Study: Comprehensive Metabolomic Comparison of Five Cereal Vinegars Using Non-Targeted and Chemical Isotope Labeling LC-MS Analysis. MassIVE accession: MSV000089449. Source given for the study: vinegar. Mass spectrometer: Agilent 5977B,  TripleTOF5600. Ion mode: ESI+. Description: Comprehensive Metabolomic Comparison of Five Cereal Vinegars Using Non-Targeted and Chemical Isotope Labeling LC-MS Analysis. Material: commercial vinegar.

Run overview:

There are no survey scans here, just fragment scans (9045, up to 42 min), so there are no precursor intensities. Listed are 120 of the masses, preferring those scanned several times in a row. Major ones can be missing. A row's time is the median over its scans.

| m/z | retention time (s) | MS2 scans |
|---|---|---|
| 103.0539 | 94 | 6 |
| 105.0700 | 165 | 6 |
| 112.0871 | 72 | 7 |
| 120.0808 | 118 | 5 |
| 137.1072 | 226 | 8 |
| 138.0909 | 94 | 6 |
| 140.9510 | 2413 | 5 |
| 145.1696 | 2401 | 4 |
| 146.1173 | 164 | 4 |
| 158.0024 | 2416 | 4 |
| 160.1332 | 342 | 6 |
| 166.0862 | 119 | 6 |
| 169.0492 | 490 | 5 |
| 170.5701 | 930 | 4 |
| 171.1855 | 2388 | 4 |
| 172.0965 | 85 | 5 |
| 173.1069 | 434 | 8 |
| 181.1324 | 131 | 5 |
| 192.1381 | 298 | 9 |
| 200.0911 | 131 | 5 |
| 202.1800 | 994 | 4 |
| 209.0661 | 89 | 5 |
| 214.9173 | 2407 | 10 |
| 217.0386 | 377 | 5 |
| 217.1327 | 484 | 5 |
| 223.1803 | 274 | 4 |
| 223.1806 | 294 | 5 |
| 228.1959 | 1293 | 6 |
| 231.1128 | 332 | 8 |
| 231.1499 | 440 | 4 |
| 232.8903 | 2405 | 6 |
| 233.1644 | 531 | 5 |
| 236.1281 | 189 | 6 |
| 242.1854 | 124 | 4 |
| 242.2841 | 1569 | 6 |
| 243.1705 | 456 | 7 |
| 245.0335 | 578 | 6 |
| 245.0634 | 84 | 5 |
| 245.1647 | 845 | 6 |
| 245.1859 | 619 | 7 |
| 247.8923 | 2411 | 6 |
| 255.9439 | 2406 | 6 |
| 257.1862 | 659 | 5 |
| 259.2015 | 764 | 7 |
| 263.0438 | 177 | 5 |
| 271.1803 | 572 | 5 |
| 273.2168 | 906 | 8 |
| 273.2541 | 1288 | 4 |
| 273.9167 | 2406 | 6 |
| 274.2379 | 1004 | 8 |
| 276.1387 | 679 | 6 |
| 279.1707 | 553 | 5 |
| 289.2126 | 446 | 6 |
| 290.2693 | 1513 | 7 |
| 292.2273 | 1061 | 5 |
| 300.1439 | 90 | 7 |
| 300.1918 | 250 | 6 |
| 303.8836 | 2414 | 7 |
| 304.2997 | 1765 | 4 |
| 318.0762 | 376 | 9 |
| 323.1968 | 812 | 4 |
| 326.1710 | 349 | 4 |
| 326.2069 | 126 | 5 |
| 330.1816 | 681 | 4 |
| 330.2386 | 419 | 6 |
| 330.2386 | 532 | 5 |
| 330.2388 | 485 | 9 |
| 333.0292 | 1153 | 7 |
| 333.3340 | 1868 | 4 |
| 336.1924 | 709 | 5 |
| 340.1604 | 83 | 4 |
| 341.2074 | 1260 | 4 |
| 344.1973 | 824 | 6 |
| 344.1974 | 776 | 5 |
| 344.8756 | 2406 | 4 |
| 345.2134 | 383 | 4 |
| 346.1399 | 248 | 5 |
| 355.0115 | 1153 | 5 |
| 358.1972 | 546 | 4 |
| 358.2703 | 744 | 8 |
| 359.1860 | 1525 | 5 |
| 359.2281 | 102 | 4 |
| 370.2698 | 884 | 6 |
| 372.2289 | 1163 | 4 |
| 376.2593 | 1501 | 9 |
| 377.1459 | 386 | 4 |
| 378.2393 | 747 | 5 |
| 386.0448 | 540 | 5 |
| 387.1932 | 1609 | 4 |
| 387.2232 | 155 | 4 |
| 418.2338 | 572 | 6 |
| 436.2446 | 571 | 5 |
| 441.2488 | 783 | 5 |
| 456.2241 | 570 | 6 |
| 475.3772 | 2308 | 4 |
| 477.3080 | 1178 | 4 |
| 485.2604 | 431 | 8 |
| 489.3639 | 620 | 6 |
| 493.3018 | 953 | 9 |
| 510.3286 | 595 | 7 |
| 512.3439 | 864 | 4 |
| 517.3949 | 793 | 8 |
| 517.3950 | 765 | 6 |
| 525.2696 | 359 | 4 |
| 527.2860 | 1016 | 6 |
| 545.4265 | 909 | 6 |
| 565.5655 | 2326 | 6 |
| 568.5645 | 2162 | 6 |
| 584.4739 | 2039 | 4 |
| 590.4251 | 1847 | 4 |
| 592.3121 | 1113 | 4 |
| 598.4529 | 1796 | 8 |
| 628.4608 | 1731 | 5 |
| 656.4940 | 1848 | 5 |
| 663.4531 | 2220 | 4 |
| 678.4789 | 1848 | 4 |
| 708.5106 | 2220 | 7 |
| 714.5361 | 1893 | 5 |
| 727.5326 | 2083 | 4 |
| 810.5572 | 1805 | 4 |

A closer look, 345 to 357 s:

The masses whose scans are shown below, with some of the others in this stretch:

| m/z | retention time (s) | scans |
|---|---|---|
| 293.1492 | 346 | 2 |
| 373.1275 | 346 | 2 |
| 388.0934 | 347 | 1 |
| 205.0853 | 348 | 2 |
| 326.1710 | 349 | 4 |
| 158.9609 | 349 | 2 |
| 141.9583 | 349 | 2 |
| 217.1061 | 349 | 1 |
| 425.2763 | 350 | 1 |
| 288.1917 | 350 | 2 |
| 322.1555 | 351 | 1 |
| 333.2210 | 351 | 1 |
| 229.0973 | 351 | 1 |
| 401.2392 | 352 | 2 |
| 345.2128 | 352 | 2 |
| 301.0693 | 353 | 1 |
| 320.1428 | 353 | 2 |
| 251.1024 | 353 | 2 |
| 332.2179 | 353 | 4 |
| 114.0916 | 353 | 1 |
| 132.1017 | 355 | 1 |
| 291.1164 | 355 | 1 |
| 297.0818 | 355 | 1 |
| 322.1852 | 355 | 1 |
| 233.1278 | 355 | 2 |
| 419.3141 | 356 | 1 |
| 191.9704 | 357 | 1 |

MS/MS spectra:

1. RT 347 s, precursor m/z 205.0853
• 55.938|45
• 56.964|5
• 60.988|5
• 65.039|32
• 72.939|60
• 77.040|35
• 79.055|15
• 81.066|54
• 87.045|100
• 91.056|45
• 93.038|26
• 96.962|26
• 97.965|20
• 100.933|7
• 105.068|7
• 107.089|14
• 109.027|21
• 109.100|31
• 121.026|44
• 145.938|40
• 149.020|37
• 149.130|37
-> Best ion formula, uncertain: C12H13O3+. Some main peaks are unassigned, so the spectrum may be mixed.

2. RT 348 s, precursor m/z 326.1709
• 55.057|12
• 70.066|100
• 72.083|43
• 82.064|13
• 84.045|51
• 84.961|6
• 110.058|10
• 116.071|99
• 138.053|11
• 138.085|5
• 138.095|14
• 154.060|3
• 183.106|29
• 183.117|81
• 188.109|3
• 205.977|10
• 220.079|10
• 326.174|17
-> Likely formula C15H23N3O5 ([M+H]+, ion C15H24N3O5+). (p = 0.84).
Ranked candidates: CC(C)C(NC(=O)C1CCC(=O)N1)C(=O)N1CCCC1C(=O)O as [M+H]+ (in silico) (17%); Glu-Val-Pro, CC(C)C(NC(=O)C(N)CCC(=O)O)C(=O)N1CCCC1C(=O)O as [M+H-H2O]+ (8%); not listed (75%)
Peak formulas, by exact mass: 70.066 = C4H8N+; 82.064 = C5H8N+; 84.045 = C4H6NO+; 116.071 = C5H10NO2+; 183.106 = C13H13N+•; 183.117 = C14H15+; 326.174 = C15H24N3O5+ precursor

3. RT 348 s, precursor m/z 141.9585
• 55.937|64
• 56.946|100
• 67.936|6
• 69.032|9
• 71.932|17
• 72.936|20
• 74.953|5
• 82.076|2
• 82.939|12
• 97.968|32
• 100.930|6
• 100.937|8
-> Likely inorganic or metal-containing ion. (p = 0.80)

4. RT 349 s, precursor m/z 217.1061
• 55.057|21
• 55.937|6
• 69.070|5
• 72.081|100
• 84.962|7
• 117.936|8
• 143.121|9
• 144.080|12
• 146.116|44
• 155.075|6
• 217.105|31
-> Small ions: 72.081 C4H10N+, 69.070 C5H9+.

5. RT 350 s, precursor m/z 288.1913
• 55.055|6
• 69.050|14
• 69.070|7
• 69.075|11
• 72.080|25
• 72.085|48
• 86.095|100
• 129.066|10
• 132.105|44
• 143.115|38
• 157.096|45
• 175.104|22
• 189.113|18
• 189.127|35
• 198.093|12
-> The ion is C13H26N3O4+. This scan alone may not settle the call.

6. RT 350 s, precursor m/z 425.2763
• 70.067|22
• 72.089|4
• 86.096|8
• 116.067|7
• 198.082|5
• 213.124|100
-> Likely formula C21H36N4O5 ([M+H]+, ion C21H37N4O5+). (p = 0.98). Class: Polypeptides.
Ranked candidates for C21H36N4O5 [M+H]+: CC(C)CC(N)C(=O)NC(C(=O)N1CCCC1C(=O)N1CCCC1C(=O)O)C(C)C (23%); CCC(C)C(N)C(=O)NC(C(=O)N1CCCC1C(=O)N1CCCC1C(=O)O)C(C)C (in silico) (4%); not listed (73%)
Peak formulas, by exact mass: 86.096 = C5H12N+; 213.124 = C10H17N2O3+

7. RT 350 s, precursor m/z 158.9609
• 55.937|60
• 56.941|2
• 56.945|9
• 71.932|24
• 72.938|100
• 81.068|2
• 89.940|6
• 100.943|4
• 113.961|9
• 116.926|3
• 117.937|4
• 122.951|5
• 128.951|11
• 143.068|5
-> Likely inorganic or metal-containing ion. (p = 0.80)

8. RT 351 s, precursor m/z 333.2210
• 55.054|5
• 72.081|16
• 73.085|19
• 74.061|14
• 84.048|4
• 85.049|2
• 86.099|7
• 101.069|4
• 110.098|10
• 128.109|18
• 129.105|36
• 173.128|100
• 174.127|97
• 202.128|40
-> Tentatively Val-Thr-Ile, CCC(C)C(NC(=O)C(NC(=O)C(N)C(C)C)C(C)O)C(=O)O or a related isomer (C15H29N3O5, [M+H]+). What was isolated is the M+1 isotope of that ion. (p = 0.51)

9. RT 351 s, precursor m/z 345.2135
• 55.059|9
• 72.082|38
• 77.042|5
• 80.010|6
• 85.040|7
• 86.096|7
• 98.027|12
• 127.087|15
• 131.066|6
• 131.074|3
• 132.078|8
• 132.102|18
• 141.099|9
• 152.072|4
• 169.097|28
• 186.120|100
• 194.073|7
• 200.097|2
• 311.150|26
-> Best ion formula, uncertain: C15H29N4O5+. Some main peaks are unassigned, so the spectrum may be mixed.

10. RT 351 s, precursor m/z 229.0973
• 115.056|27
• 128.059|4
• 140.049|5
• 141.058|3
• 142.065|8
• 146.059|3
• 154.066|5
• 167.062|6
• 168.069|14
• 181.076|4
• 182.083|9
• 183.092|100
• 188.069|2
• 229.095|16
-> Likely CC1=NC(C(=O)O)Cc2c1[nH]c1ccccc21 (C13H12N2O2, [M+H]+). (p = 0.71).
Ranked candidates for C13H12N2O2 [M+H]+: CC1=NC(C(=O)O)Cc2c1[nH]c1ccccc21 (71%); not listed (29%)
Peak formulas, by exact mass: 115.056 = C9H7+ (C4H6N2O2 lost); 140.049 = C10H6N+ (C3H7NO2 lost); 142.065 = C10H8N+ (C3H5NO2 lost); 154.066 = C11H8N+ (C2H5NO2 lost); 167.062 = C11H7N2+ (C2H6O2 lost); 168.069 = C11H8N2+•; 181.076 = C12H9N2+ (CH4O2 lost); 183.092 = C12H11N2+ (CH2O2 lost); 229.095 = C13H13N2O2+ precursor

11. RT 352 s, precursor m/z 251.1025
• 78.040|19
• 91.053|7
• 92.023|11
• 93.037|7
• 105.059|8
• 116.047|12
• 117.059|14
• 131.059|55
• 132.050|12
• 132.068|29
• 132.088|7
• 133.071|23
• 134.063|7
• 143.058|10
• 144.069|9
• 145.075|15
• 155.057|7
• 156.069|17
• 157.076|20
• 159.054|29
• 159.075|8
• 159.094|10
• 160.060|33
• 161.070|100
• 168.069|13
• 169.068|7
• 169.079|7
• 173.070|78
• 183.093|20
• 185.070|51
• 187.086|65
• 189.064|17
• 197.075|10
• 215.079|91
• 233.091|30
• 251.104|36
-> Likely formula C12H14N2O4 ([M+H]+, ion C12H15N2O4+). (p = 0.94).
Ranked candidates for C12H14N2O4 [M+H]+: 2-(furan-2-yl)-5-(2S,3S,4-trihydroxybutyl)pyrazine, OCC(O)C(O)Cc1cnc(-c2ccco2)cn1 (18%); OCC(O)C(O)C(O)c1cnc2ccccc2n1 (12%); 2-(furan-2-yl)-6-(2S,3S,4-trihydroxybutyl)pyrazine, OCC(O)C(O)Cc1cncc(-c2ccco2)n1 (9%); not listed (61%)
Peak formulas, by exact mass: 91.053 = C7H7+ (C5H8N2O4 lost); 131.059 = C8H7N2+ (C4H8O4 lost); 132.068 = C8H8N2+•; 145.075 = C9H9N2+ (C3H6O4 lost); 156.069 = C10H8N2+•; 157.076 = C10H9N2+ (C2H6O4 lost); 160.060 = C6H10NO4+ (C6H5N lost); 161.070 = C9H9N2O+ (C3H6O3 lost); 168.069 = C11H8N2+•; 185.070 = C11H9N2O+; 187.086 = C11H11N2O+ (CH2O2 + H2O lost); 233.091 = C12H13N2O3+ (H2O lost); 251.104 = C12H15N2O4+ precursor

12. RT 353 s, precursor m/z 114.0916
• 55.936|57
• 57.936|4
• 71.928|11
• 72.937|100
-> Best ion formula, uncertain: C6H12NO+. Another ion of the same compound would help confirm this. Some main peaks are unassigned, so the spectrum may be mixed.

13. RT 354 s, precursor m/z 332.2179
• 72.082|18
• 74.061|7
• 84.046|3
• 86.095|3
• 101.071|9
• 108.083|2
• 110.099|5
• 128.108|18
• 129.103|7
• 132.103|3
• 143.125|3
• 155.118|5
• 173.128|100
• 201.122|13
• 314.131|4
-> Likely formula C15H29N3O5 ([M+H]+, ion C15H30N3O5+). (p = 0.98).
Ranked candidates for C15H29N3O5 [M+H]+: Thr-Val-Leu, CC(C)CC(NC(=O)C(NC(=O)C(N)C(C)O)C(C)C)C(=O)O (21%); Thr-Val-Ile, CCC(C)C(NC(=O)C(NC(=O)C(N)C(C)O)C(C)C)C(=O)O (9%); not listed (70%)
Peak formulas, by exact mass: 72.082 = C4H10N+; 74.061 = C3H8NO+; 101.071 = C4H9N2O+; 128.108 = C7H14NO+; 129.103 = C6H13N2O+; 155.118 = C8H15N2O+ (C7H15NO4 lost); 173.128 = C8H17N2O2+ (C7H13NO3 lost)

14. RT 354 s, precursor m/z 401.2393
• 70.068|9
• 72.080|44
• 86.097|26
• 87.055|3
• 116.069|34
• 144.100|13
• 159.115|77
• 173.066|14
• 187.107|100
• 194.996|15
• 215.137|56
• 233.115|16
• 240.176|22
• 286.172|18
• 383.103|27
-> Best ion formula, uncertain: C18H33N4O6+. The call may need more than this one scan.

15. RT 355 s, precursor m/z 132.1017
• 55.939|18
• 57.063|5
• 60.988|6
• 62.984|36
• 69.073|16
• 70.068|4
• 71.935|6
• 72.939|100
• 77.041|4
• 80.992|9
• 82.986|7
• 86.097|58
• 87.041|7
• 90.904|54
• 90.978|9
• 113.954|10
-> The ion is C6H14NO2+. Some main peaks are unassigned, so the spectrum may be mixed.

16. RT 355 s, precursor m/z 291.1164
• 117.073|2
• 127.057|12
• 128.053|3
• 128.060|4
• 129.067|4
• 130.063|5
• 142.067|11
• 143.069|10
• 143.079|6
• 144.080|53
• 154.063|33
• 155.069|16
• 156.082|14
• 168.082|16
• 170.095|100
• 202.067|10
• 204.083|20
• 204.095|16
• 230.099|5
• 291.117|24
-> Small ions: 156.082 C11H10N+, 144.080 C10H10N+.

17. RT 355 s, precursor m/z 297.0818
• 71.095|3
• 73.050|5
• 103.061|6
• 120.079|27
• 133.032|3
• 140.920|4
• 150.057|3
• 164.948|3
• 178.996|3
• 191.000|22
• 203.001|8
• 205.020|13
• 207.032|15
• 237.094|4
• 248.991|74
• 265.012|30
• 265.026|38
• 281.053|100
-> Likely siloxane background ion. (p = 0.95)

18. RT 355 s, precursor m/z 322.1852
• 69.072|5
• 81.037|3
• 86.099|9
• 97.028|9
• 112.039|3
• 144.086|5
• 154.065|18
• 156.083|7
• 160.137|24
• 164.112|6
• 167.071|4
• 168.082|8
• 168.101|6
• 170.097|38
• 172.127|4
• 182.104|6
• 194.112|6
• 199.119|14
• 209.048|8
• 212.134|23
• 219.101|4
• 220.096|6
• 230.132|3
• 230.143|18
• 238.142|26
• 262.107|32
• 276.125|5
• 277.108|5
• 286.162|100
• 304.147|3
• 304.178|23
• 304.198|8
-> Best ion formula, uncertain: C14H28NO7+.

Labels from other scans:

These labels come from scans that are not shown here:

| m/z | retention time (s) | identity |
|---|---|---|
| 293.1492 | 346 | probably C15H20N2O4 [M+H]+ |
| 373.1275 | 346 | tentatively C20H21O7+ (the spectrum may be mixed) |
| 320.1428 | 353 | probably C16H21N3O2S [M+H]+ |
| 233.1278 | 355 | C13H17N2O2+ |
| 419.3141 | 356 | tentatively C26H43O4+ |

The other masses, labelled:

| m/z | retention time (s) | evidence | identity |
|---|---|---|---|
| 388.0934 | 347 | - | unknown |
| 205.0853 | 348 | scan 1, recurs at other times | tentatively C12H13O3+ (the spectrum may be mixed) (perhaps background, or a peak's tail) |
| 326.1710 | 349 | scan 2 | probably C15H23N3O5 [M+H]+ |
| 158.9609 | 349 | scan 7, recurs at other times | probably an inorganic or metal-containing ion (perhaps background, or a peak's tail) |
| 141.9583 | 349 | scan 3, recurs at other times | probably an inorganic or metal-containing ion (perhaps background, or a peak's tail) |
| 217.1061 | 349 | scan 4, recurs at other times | unknown (perhaps background, or a peak's tail) |
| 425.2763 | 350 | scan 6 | probably C21H36N4O5 [M+H]+ |
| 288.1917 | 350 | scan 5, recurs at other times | probably C13H26N3O4+ (perhaps background, or a peak's tail) |
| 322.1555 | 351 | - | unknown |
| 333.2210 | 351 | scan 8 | perhaps an isotope peak of C15H30N3O5+ |
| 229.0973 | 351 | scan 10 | likely CC1=NC(C(=O)O)Cc2c1[nH]c1ccccc21, C13H12N2O2 [M+H]+ |
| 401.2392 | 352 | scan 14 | tentatively C18H33N4O6+ |
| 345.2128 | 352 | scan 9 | tentatively C15H29N4O5+ (the spectrum may be mixed) |
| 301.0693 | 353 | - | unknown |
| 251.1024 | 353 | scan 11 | probably C12H14N2O4 [M+H]+ |
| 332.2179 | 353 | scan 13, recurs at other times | probably C15H29N3O5 [M+H]+ (perhaps background, or a peak's tail) |
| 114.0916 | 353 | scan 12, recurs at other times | tentatively C6H12NO+ (the spectrum may be mixed) (perhaps background, or a peak's tail) |
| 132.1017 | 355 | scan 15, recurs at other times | probably C6H14NO2+ (the spectrum may be mixed) (perhaps background, or a peak's tail) |
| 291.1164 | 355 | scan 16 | unknown |
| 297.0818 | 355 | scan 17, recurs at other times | probably a siloxane background ion (perhaps background, or a peak's tail) |
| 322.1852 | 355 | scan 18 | tentatively C14H28NO7+ |
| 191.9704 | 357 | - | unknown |